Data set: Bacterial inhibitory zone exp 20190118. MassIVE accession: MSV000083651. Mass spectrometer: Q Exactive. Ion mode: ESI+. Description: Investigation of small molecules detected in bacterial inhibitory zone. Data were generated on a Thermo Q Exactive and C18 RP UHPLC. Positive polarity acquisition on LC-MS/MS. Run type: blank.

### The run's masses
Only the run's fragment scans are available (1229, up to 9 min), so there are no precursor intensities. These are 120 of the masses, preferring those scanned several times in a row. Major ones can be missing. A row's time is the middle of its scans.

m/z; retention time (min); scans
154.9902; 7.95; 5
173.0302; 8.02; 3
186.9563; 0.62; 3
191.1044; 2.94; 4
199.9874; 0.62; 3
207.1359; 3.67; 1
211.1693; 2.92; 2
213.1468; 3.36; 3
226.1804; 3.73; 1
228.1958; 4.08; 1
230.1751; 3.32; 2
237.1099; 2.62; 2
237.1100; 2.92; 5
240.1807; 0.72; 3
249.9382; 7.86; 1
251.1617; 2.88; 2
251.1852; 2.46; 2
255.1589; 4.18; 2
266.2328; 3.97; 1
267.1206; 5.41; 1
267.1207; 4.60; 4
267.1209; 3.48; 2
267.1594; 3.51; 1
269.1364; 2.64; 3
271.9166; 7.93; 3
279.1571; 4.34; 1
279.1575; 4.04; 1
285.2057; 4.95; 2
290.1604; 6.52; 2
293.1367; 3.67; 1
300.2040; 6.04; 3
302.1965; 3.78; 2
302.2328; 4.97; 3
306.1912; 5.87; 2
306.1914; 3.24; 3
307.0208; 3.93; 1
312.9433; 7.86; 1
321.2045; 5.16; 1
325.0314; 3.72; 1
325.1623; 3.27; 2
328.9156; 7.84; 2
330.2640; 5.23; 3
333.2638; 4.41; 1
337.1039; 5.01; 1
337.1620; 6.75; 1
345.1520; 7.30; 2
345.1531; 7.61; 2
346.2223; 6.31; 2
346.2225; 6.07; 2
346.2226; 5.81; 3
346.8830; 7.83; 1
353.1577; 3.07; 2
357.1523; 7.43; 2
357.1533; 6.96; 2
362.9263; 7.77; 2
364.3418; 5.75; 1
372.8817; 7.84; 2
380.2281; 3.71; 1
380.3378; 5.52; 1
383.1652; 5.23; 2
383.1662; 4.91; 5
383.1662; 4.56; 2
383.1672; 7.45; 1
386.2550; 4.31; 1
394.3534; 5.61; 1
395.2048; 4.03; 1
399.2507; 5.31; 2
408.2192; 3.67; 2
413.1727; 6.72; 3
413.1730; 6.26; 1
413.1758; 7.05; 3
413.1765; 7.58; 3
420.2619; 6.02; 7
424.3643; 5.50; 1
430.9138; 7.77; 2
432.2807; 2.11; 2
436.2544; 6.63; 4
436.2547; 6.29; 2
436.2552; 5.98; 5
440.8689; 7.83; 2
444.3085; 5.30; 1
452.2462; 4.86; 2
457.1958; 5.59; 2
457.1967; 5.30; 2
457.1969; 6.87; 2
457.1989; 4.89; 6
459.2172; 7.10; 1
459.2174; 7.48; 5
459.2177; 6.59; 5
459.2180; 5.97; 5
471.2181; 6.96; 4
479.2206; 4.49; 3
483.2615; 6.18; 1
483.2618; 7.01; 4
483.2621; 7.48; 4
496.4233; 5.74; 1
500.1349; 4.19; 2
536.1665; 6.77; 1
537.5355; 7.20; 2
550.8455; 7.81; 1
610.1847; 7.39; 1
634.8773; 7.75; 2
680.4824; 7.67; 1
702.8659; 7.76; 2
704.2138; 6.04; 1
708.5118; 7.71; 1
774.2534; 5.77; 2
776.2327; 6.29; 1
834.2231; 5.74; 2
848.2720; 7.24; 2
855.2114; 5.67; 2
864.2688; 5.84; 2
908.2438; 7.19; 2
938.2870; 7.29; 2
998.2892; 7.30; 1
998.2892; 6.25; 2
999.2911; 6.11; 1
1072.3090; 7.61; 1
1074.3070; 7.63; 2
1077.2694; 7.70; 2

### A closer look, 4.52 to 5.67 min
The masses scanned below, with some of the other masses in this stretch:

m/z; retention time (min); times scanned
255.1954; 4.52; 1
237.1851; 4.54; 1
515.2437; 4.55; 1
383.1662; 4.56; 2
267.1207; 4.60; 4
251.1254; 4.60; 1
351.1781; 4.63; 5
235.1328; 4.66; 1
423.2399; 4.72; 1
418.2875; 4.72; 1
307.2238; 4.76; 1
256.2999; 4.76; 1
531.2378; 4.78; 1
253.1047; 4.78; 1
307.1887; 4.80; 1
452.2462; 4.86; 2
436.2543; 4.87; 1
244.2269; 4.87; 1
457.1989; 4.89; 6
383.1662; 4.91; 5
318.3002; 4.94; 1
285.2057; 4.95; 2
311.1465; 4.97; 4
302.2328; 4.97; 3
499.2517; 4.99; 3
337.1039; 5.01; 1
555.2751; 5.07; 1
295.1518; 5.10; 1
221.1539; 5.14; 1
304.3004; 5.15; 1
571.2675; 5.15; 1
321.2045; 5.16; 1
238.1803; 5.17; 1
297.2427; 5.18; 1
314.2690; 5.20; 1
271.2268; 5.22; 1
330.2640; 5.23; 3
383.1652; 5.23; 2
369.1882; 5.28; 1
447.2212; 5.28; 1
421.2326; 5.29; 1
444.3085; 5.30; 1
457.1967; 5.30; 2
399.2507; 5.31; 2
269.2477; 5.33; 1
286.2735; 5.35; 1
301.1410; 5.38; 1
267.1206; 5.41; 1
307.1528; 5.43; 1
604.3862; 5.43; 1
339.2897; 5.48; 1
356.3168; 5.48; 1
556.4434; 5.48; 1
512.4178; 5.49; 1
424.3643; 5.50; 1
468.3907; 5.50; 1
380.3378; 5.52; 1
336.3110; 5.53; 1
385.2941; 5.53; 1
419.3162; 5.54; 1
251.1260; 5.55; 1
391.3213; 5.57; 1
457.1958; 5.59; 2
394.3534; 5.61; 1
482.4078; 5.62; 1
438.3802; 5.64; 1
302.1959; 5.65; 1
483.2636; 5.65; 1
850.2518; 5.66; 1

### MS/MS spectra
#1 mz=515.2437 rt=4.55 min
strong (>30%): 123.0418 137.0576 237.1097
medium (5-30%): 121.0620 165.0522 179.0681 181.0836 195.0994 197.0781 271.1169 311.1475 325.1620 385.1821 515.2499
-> Ion C23H40NaO11+, likely [M+Na]+ of C23H40O11; structure open. (p = 0.73).
Peaks: 121.0620: C6H10NaO+; 165.0522: C7H10NaO3+; 181.0836: C8H14NaO3+; 195.0994: C9H16NaO3+; 197.0781: C8H14NaO4+; 237.1097: C11H18NaO4+; 271.1169: C13H19O6+; 325.1620: C15H26NaO6+; 385.1821: C17H30NaO8+; 515.2499: C23H40NaO11+ precursor

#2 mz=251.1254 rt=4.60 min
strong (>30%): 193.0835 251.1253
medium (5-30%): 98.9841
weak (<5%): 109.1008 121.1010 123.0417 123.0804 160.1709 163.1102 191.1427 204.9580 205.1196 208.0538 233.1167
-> Ion C12H20NaO4+, likely [M+Na]+ of C12H20O4; structure open. (p = 0.73).
Peaks: 193.0835: C9H14NaO3+; 251.1253: C12H20NaO4+ precursor

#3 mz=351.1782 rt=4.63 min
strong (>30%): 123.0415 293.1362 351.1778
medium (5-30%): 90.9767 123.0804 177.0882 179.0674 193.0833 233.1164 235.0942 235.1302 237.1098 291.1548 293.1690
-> Ion C17H28NaO6+, likely [M+Na]+ of C17H28O6; structure open. (p = 0.85).
Peaks: 177.0882: C9H14NaO2+; 193.0833: C9H14NaO3+; 233.1164: C14H17O3+; 235.0942: C11H16NaO4+; 235.1302: C12H20NaO3+; 237.1098: C11H18NaO4+; 293.1362: C14H22NaO5+; 351.1778: C17H28NaO6+ precursor

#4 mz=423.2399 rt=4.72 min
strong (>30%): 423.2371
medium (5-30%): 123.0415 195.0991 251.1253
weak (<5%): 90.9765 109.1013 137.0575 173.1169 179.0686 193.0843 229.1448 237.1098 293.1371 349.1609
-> By mass alone: 109.1013 C8H13+. No formula scored well. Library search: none.

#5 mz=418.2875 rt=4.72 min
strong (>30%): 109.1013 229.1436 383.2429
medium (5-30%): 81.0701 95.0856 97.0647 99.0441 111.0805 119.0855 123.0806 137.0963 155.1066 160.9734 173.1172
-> By mass alone: 137.0963 C9H13O+, 119.0855 C9H11+, 111.0805 C7H11O+, 109.1013 C8H13+, 95.0856 C7H11+, 81.0701 C6H9+. No formula scored well. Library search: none.

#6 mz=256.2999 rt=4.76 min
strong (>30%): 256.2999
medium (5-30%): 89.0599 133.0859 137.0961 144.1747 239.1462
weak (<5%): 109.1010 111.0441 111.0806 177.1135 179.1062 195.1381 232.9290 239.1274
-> Ion formula probably C17H38N+.

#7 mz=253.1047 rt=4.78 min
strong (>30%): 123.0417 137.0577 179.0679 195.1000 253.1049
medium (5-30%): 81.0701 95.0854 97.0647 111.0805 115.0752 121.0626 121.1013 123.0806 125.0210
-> Ion formula probably C11H18NaO5+. (p = 0.56).
Peaks: 81.0701: C6H9+; 95.0854: C7H11+; 97.0647: C6H9O+; 111.0805: C7H11O+; 115.0752: C6H11O2+; 121.0626: C6H10NaO+; 121.1013: C9H13+; 125.0210: C4H6NaO3+; 195.1000: C9H16NaO3+; 253.1049: C11H18NaO5+ precursor

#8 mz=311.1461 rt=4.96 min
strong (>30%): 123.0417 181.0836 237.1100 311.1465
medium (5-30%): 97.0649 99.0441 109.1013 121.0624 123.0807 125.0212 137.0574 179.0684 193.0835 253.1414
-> Ion C14H24NaO6+, likely [M+Na]+ of C14H24O6; structure open. (p = 0.85).
Peaks: 97.0649: C6H9O+; 99.0441: C5H7O2+; 109.1013: C8H13+; 121.0624: C6H10NaO+; 125.0212: C4H6NaO3+; 181.0836: C8H14NaO3+; 193.0835: C9H14NaO3+; 237.1100: C11H18NaO4+; 253.1414: C12H22NaO4+; 311.1465: C14H24NaO6+ precursor

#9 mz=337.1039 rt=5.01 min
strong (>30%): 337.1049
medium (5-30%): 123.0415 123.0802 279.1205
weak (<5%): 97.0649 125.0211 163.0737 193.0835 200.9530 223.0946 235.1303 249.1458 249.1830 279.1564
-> By mass alone: 97.0649 C6H9O+. No formula scored well. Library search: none.

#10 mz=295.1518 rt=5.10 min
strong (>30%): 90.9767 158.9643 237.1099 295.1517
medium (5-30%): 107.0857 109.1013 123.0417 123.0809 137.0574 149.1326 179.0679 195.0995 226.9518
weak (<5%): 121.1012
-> Ion formula probably C14H24NaO5+.

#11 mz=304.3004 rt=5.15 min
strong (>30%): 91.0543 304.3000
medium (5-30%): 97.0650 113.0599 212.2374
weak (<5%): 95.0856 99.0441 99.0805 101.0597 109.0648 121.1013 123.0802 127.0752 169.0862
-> [M]+ of C21H38N; a weak lead is Benzododecinium, CCCCCCCCCCCC[N+](C)(C)Cc1ccccc1 or something close to it. (p = 0.61). Class: Benzene and substituted derivatives.
Peaks: 91.0543: C7H7+; 95.0856: C7H11+; 121.1013: C9H13+; 212.2374: C14H30N+; 304.3000: C21H38N+ precursor

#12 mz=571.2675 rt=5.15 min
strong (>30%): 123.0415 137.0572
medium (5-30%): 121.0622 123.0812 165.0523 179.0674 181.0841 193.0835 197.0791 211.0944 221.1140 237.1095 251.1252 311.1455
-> Formula candidates: C33H40NaO7+, score 0.16. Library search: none.

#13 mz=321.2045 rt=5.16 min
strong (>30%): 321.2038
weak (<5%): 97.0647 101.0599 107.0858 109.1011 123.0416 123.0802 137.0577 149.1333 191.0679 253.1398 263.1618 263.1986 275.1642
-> Ion formula probably C17H30NaO4+. Another ion of the same compound would help confirm this. (p = 0.70).
Peaks: 97.0647: C6H9O+; 101.0599: C5H9O2+; 107.0858: C8H11+; 109.1011: C8H13+; 149.1333: C11H17+; 191.0679: C9H12NaO3+; 253.1398: C12H22NaO4+; 263.1618: C14H24NaO3+; 263.1986: C15H28NaO2+; 321.2038: C17H30NaO4+ precursor

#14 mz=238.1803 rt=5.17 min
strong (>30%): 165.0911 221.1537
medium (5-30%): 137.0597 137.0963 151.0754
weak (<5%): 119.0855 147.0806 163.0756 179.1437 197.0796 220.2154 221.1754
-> Ion formula C14H24NO2+; adduct and structure open. (p = 1.00).
Peaks: 137.0963: C9H13O+; 151.0754: C9H11O2+; 165.0911: C10H13O2+; 221.1537: C14H21O2+

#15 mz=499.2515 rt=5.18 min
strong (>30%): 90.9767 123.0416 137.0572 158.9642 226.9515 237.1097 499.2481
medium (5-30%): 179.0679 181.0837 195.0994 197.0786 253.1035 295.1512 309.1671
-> Ion formula probably C23H40NaO10+. (p = 0.75).
Peaks: 181.0837: C8H14NaO3+; 195.0994: C9H16NaO3+; 197.0786: C8H14NaO4+; 237.1097: C11H18NaO4+; 253.1035: C11H18NaO5+; 295.1512: C14H24NaO5+; 309.1671: C15H26NaO5+; 499.2481: C23H40NaO10+ precursor

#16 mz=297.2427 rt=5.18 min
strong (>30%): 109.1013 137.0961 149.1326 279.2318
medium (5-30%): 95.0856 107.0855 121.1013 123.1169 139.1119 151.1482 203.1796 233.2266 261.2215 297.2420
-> Ion formula C18H33O3+; adduct and structure open. (p = 1.00).
Peaks: 95.0856: C7H11+; 107.0855: C8H11+; 109.1013: C8H13+; 121.1013: C9H13+; 123.1169: C9H15+; 137.0961: C9H13O+; 139.1119: C9H15O+; 149.1326: C11H17+; 151.1482: C11H19+; 203.1796: C15H23+; 233.2266: C17H29+; 261.2215: C18H29O+; 279.2318: C18H31O2+; 297.2420: C18H33O3+ precursor

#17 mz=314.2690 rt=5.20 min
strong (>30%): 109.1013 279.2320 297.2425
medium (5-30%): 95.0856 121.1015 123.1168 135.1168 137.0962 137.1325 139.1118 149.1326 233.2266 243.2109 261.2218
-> Ion formula C18H36NO3+; adduct and structure open. (p = 1.00).
Peaks: 95.0856: C7H11+; 109.1013: C8H13+; 121.1015: C9H13+; 123.1168: C9H15+; 135.1168: C10H15+; 137.0962: C9H13O+; 137.1325: C10H17+; 139.1118: C9H15O+; 149.1326: C11H17+; 233.2266: C17H29+; 243.2109: C18H27+; 261.2218: C18H29O+; 279.2320: C18H31O2+; 297.2425: C18H33O3+

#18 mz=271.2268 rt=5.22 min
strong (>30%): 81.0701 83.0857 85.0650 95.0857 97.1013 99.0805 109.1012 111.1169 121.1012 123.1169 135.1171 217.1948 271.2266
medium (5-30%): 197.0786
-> Ion C16H31O3+, likely [M+H]+ of C16H30O3; structure open. (p = 0.84).
Peaks: 81.0701: C6H9+; 83.0857: C6H11+; 85.0650: C5H9O+; 95.0857: C7H11+; 97.1013: C7H13+; 99.0805: C6H11O+; 109.1012: C8H13+; 111.1169: C8H15+; 121.1012: C9H13+; 123.1169: C9H15+; 135.1171: C10H15+; 217.1948: C16H25+; 271.2266: C16H31O3+ precursor

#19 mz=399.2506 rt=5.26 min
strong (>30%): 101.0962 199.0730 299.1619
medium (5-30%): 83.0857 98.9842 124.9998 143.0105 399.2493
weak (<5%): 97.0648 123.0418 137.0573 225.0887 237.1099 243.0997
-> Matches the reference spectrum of Tri(butoxyethyl)phosphate. Formula C18H39O7P, ion [M+H]+, structure CCCCOCCOP(=O)(OCCOCCCC)OCCOCCCC. Class: Organic phosphoric acids and derivatives.
Peaks: 83.0857: C6H11+; 98.9842: H4O4P+; 101.0962: C6H13O+; 124.9998: C2H6O4P+; 143.0105: C2H8O5P+; 199.0730: C6H16O5P+; 225.0887: C8H18O5P+; 243.0997: C8H20O6P+; 299.1619: C12H28O6P+; 399.2493: C18H40O7P+ precursor

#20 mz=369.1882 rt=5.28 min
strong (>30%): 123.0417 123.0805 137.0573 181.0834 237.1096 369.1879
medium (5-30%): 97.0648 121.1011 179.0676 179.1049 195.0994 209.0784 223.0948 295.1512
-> Ion C17H30NaO7+, likely [M+Na]+ of C17H30O7; structure open. (p = 0.83).
Peaks: 97.0648: C6H9O+; 121.1011: C9H13+; 179.1049: C9H16NaO2+; 181.0834: C8H14NaO3+; 195.0994: C9H16NaO3+; 209.0784: C9H14NaO4+; 223.0948: C10H16NaO4+; 237.1096: C11H18NaO4+; 295.1512: C14H24NaO5+; 369.1879: C17H30NaO7+ precursor

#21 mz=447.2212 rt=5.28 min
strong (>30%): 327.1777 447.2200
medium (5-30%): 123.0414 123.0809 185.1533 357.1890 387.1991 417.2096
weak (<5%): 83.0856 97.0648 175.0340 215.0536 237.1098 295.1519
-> Precursor loses CH2O to 417.2096, C2H4O2 to 387.1991. By mass alone: 83.0856 C6H11+. No formula scored well. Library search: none.

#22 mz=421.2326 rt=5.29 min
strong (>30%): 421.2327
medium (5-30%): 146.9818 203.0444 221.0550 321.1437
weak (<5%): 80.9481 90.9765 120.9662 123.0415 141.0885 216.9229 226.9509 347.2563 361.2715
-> Comes out with scan 19, and together they fit one molecule, C18H39O7P, as [M+H]+ there and [M+Na]+ here. The ion is then C18H39NaO7P+.
Possible structures for C18H39O7P [M+Na]+ (probability): Tri(butoxyethyl)phosphate, CCCCOCCOP(=O)(OCCOCCCC)OCCOCCCC 0.17; not listed 0.83
Peaks: 141.0885: C6H14NaO2+; 146.9818: C2H5NaO4P+; 203.0444: C6H13NaO4P+; 221.0550: C6H15NaO5P+; 321.1437: C12H27NaO6P+; 421.2327: C18H39NaO7P+ precursor

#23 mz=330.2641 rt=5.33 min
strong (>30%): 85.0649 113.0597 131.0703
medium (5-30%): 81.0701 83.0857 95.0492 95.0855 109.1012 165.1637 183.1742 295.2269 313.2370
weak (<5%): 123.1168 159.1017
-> Ion formula C18H36NO4+; adduct and structure open. (p = 1.00).
Peaks: 81.0701: C6H9+; 83.0857: C6H11+; 85.0649: C5H9O+; 95.0492: C6H7O+; 95.0855: C7H11+; 109.1012: C8H13+; 113.0597: C6H9O2+; 123.1168: C9H15+; 131.0703: C6H11O3+; 159.1017: C8H15O3+; 165.1637: C12H21+; 183.1742: C12H23O+; 295.2269: C18H31O3+; 313.2370: C18H33O4+

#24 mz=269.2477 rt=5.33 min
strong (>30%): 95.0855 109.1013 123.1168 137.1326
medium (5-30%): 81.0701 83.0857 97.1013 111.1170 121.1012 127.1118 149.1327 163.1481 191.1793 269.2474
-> Ion formula C17H33O2+; adduct and structure open. (p = 1.00).
Peaks: 81.0701: C6H9+; 83.0857: C6H11+; 95.0855: C7H11+; 97.1013: C7H13+; 109.1013: C8H13+; 111.1170: C8H15+; 121.1012: C9H13+; 123.1168: C9H15+; 127.1118: C8H15O+; 137.1326: C10H17+; 191.1793: C14H23+; 269.2474: C17H33O2+ precursor

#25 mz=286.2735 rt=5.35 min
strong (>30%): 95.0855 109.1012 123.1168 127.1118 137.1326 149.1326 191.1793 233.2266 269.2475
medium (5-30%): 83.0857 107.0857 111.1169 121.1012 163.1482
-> Ion formula C17H36NO2+; adduct and structure open. (p = 1.00).
Peaks: 83.0857: C6H11+; 95.0855: C7H11+; 107.0857: C8H11+; 109.1012: C8H13+; 111.1169: C8H15+; 121.1012: C9H13+; 123.1168: C9H15+; 127.1118: C8H15O+; 137.1326: C10H17+; 149.1326: C11H17+; 191.1793: C14H23+; 233.2266: C17H29+; 269.2475: C17H33O2+

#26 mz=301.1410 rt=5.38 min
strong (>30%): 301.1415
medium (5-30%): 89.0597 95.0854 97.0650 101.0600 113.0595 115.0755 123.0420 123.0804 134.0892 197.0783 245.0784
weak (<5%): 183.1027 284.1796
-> Ion formula C16H22NaO4+; adduct and structure open. (p = 0.92).
Possible structures for C16H22O4 [M+Na]+ (probability): CCCCCCOc1ccc(C(=O)CCC(=O)O)cc1 0.14; 5-oxo-5-(4-pentoxyphenyl)pentanoic acid, CCCCCOc1ccc(C(=O)CCCC(=O)O)cc1 0.06; diethyl 2-ethyl-2-(4-methylphenyl)propanedioate, CCOC(=O)C(CC)(C(=O)OCC)c1ccc(C)cc1 0.03; not listed 0.77
Peaks: 95.0854: C7H11+; 97.0650: C6H9O+; 101.0600: C5H9O2+; 113.0595: C6H9O2+; 115.0755: C6H11O2+; 197.0783: C8H14NaO4+; 245.0784: C12H14NaO4+; 301.1415: C16H22NaO4+ precursor

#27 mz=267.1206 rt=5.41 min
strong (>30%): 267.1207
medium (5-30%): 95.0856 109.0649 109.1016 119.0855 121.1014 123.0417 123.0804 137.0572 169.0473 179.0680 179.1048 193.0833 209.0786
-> Ion C12H20NaO5+, likely [M+Na]+ of C12H20O5; structure open. (p = 0.83).
Peaks: 95.0856: C7H11+; 109.0649: C7H9O+; 109.1016: C8H13+; 119.0855: C9H11+; 121.1014: C9H13+; 169.0473: C6H10NaO4+; 179.1048: C9H16NaO2+; 193.0833: C9H14NaO3+; 209.0786: C9H14NaO4+; 267.1207: C12H20NaO5+ precursor

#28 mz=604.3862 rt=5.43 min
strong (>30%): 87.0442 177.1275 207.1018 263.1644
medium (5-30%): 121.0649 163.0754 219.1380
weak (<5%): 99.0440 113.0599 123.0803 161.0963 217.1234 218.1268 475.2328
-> [M+NH4]+ of C34H50O8, probably Cc1cc(CCC(=O)OCCOCCOCCOC(=O)CCc2cc(C)c(O)c(C(C)(C)C)c2)cc(C(C)(C)C)c1O. (p = 0.84). Class: Benzene and substituted derivatives.
Possible structures for C34H50O8 [M+NH4]+ (probability): Cc1cc(CCC(=O)OCCOCCOCCOC(=O)CCc2cc(C)c(O)c(C(C)(C)C)c2)cc(C(C)(C)C)c1O 0.84; not listed 0.16
Peaks: 87.0442: C4H7O2+; 121.0649: C8H9O+; 163.0754: C10H11O2+; 177.1275: C12H17O+; 207.1018: C12H15O3+; 219.1380: C14H19O2+; 263.1644: C16H23O3+

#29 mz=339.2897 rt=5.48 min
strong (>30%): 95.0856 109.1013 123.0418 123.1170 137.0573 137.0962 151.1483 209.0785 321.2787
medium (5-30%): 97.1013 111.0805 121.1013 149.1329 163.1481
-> Ion formula C21H39O3+; adduct and structure open. (p = 0.99).
Peaks: 95.0856: C7H11+; 97.1013: C7H13+; 109.1013: C8H13+; 111.0805: C7H11O+; 121.1013: C9H13+; 123.1170: C9H15+; 137.0962: C9H13O+; 149.1329: C11H17+; 151.1483: C11H19+; 163.1481: C12H19+; 321.2787: C21H37O2+

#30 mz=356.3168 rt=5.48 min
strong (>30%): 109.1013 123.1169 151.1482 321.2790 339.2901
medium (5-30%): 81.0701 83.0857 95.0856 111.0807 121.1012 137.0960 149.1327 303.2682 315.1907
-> Ion C21H42NO3+, likely [M+NH4]+ of C21H38O3; structure open. (p = 0.98).
Peaks: 81.0701: C6H9+; 83.0857: C6H11+; 95.0856: C7H11+; 109.1013: C8H13+; 111.0807: C7H11O+; 121.1012: C9H13+; 123.1169: C9H15+; 137.0960: C9H13O+; 149.1327: C11H17+; 151.1482: C11H19+; 303.2682: C21H35O+; 321.2790: C21H37O2+; 339.2901: C21H39O3+

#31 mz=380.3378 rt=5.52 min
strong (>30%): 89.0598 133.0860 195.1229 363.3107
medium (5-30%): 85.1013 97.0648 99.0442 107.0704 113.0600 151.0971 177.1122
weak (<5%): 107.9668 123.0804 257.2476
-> [M+NH4]+ of C20H42O5; probably 3,6,9,12-Tetraoxatetracosan-1-ol, CCCCCCCCCCCCOCCOCCOCCOCCO or a near isomer. (p = 0.81). Class: Organooxygen compounds.
Peaks: 85.1013: C6H13+; 97.0648: C6H9O+; 99.0442: C5H7O2+; 107.0704: C4H11O3+; 113.0600: C6H9O2+; 151.0971: C6H15O4+; 195.1229: C8H19O5+; 363.3107: C20H43O5+

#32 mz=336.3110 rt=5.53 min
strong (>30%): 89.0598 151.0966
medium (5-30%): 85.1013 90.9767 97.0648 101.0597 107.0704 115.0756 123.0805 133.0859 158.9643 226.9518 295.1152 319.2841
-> [M+NH4]+ of C18H38O4; a weak lead is Triethylene Glycol Monododecyl Ether, CCCCCCCCCCCCOCCOCCOCCO or something close to it. (p = 0.69).
Peaks: 85.1013: C6H13+; 97.0648: C6H9O+; 101.0597: C5H9O2+; 107.0704: C4H11O3+; 115.0756: C6H11O2+; 151.0966: C6H15O4+; 319.2841: C18H39O4+

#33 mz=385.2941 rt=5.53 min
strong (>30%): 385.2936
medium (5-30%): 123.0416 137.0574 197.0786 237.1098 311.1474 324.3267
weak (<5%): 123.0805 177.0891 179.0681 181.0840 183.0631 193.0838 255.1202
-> Elutes with scan 31, and together they fit one molecule, C20H42O5, as [M+NH4]+ there and [M+Na]+ here. [M+Na]+ of C20H42O5; a weak lead is 3,6,9,12-Tetraoxatetracosan-1-ol, CCCCCCCCCCCCOCCOCCOCCOCCO or something close to it. Another ion of the same compound would help confirm this. (p = 0.57)

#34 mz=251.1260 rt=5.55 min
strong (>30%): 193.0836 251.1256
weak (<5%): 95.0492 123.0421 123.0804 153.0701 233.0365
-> Ion C12H20NaO4+, likely [M+Na]+ of C12H20O4; structure open. (p = 0.74).
Peaks: 193.0836: C9H14NaO3+; 251.1256: C12H20NaO4+ precursor

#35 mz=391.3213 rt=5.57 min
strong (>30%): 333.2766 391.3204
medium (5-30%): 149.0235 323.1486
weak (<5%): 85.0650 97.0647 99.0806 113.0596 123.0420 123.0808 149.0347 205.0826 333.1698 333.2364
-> Ion formula probably C23H44NaO3+. (p = 0.64).
Possible structures for C23H44O3 [M+Na]+ (probability): CC(C)CCCC(C)CCCC(C)CCCC(C)(O)C1=COC(C)(C)O1 0.08; 1-[(4R)-2,2-dimethyl-1,3-dioxolan-4-yl]octadec-2-en-1-ol, CCCCCCCCCCCCCCCC=CC(O)C1COC(C)(C)O1 0.06; not listed 0.86
Peaks: 97.0647: C6H9O+; 333.2766: C20H38NaO2+; 391.3204: C23H44NaO3+ precursor

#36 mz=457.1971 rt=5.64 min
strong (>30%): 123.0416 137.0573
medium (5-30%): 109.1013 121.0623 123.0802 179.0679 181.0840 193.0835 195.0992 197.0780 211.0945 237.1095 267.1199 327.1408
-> By mass alone: 109.1013 C8H13+. No formula scored well. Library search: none.

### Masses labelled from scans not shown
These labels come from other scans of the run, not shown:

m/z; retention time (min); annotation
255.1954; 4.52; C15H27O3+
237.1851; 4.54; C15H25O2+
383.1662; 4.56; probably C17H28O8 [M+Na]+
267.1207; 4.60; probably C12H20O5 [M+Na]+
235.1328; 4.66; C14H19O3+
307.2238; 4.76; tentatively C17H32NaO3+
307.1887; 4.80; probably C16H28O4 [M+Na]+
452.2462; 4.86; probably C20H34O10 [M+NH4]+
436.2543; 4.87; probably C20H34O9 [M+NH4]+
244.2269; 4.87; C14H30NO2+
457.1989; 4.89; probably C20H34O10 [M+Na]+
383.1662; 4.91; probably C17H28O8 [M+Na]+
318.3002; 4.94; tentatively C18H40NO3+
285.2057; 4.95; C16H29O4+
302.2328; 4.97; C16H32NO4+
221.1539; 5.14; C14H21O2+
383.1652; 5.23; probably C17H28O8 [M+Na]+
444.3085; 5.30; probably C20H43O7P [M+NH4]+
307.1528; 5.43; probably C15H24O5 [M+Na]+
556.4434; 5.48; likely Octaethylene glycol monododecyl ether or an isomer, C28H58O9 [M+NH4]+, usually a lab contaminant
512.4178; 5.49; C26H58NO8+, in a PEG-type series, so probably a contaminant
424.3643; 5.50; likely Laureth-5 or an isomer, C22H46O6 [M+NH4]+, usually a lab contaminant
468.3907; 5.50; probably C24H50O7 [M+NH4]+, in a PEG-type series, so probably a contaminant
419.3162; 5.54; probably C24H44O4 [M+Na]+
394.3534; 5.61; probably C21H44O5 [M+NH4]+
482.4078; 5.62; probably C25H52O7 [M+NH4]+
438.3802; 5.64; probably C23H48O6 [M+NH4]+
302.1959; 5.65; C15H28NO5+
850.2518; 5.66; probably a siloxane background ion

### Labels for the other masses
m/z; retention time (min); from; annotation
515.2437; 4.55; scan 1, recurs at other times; probably C23H40O11 [M+Na]+ (perhaps background, or a peak's tail)
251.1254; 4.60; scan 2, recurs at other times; probably C12H20O4 [M+Na]+ (perhaps background, or a peak's tail)
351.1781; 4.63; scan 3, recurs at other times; probably C17H28O6 [M+Na]+ (perhaps background, or a peak's tail)
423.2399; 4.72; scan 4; no label
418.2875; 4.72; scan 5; no label
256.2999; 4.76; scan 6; tentatively C17H38N+
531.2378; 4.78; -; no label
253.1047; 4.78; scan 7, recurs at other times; tentatively C11H18NaO5+ (perhaps background, or a peak's tail)
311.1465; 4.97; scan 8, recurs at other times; probably C14H24O6 [M+Na]+ (perhaps background, or a peak's tail)
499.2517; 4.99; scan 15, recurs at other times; tentatively C23H40NaO10+ (perhaps background, or a peak's tail)
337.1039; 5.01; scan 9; no label
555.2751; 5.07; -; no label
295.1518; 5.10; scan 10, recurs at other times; tentatively C14H24NaO5+ (perhaps background, or a peak's tail)
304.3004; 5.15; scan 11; tentatively Benzododecinium or an isomer, C21H38N [M]+, usually a lab contaminant
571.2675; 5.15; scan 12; no label
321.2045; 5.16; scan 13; tentatively C17H30NaO4+
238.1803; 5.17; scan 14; C14H24NO2+
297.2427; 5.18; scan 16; C18H33O3+
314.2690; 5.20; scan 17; C18H36NO3+
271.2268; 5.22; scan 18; probably C16H30O3 [M+H]+
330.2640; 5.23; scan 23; C18H36NO4+
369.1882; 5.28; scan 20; probably C17H30O7 [M+Na]+
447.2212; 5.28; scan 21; no label
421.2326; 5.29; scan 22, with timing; probably [M+Na]+ of the molecule that gives 399.2507 (putatively Tri(butoxyethyl)phosphate), usually a lab contaminant
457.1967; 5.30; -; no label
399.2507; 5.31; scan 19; putatively Tri(butoxyethyl)phosphate, C18H39O7P [M+H]+, usually a lab contaminant
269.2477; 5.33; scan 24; C17H33O2+
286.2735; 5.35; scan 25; C17H36NO2+
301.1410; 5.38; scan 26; C16H22NaO4+
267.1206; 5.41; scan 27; probably C12H20O5 [M+Na]+
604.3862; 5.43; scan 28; likely Cc1cc(CCC(=O)OCCOCCOCCOC(=O)CCc2cc(C)c(O)c(C(C)(C)C)c2)cc(C(C)(C)C)c1O, C34H50O8 [M+NH4]+, usually a lab contaminant
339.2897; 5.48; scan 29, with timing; probably [M+H]+ of the molecule that gives 356.3168 (C21H38O3)
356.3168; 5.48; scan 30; probably C21H38O3 [M+NH4]+
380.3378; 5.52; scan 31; likely 3,6,9,12-Tetraoxatetracosan-1-ol or an isomer, C20H42O5 [M+NH4]+, usually a lab contaminant
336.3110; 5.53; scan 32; tentatively Triethylene Glycol Monododecyl Ether or an isomer, C18H38O4 [M+NH4]+, usually a lab contaminant
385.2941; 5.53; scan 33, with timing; probably [M+Na]+ of the molecule that gives 380.3378 (likely 3,6,9,12-Tetraoxatetracosan-1-ol or an isomer), usually a lab contaminant
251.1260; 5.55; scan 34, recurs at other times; probably C12H20O4 [M+Na]+ (perhaps background, or a peak's tail)
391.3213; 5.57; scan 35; tentatively C23H44NaO3+
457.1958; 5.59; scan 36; no label
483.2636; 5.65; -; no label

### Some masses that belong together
- At 5.31 min, 2 masses probably come from one molecule, putatively Tri(butoxyethyl)phosphate (C18H39O7P), usually a lab contaminant: 399.2507 [M+H]+ and 421.2326 [M+Na]+.
- At 5.48 min, 2 masses probably come from one molecule, C21H38O3: 356.3168 [M+NH4]+ and 339.2897 [M+H]+.
- At 5.52 min, 2 masses probably come from one molecule, likely 3,6,9,12-Tetraoxatetracosan-1-ol or an isomer (C20H42O5), usually a lab contaminant: 380.3378 [M+NH4]+ and 385.2941 [M+Na]+.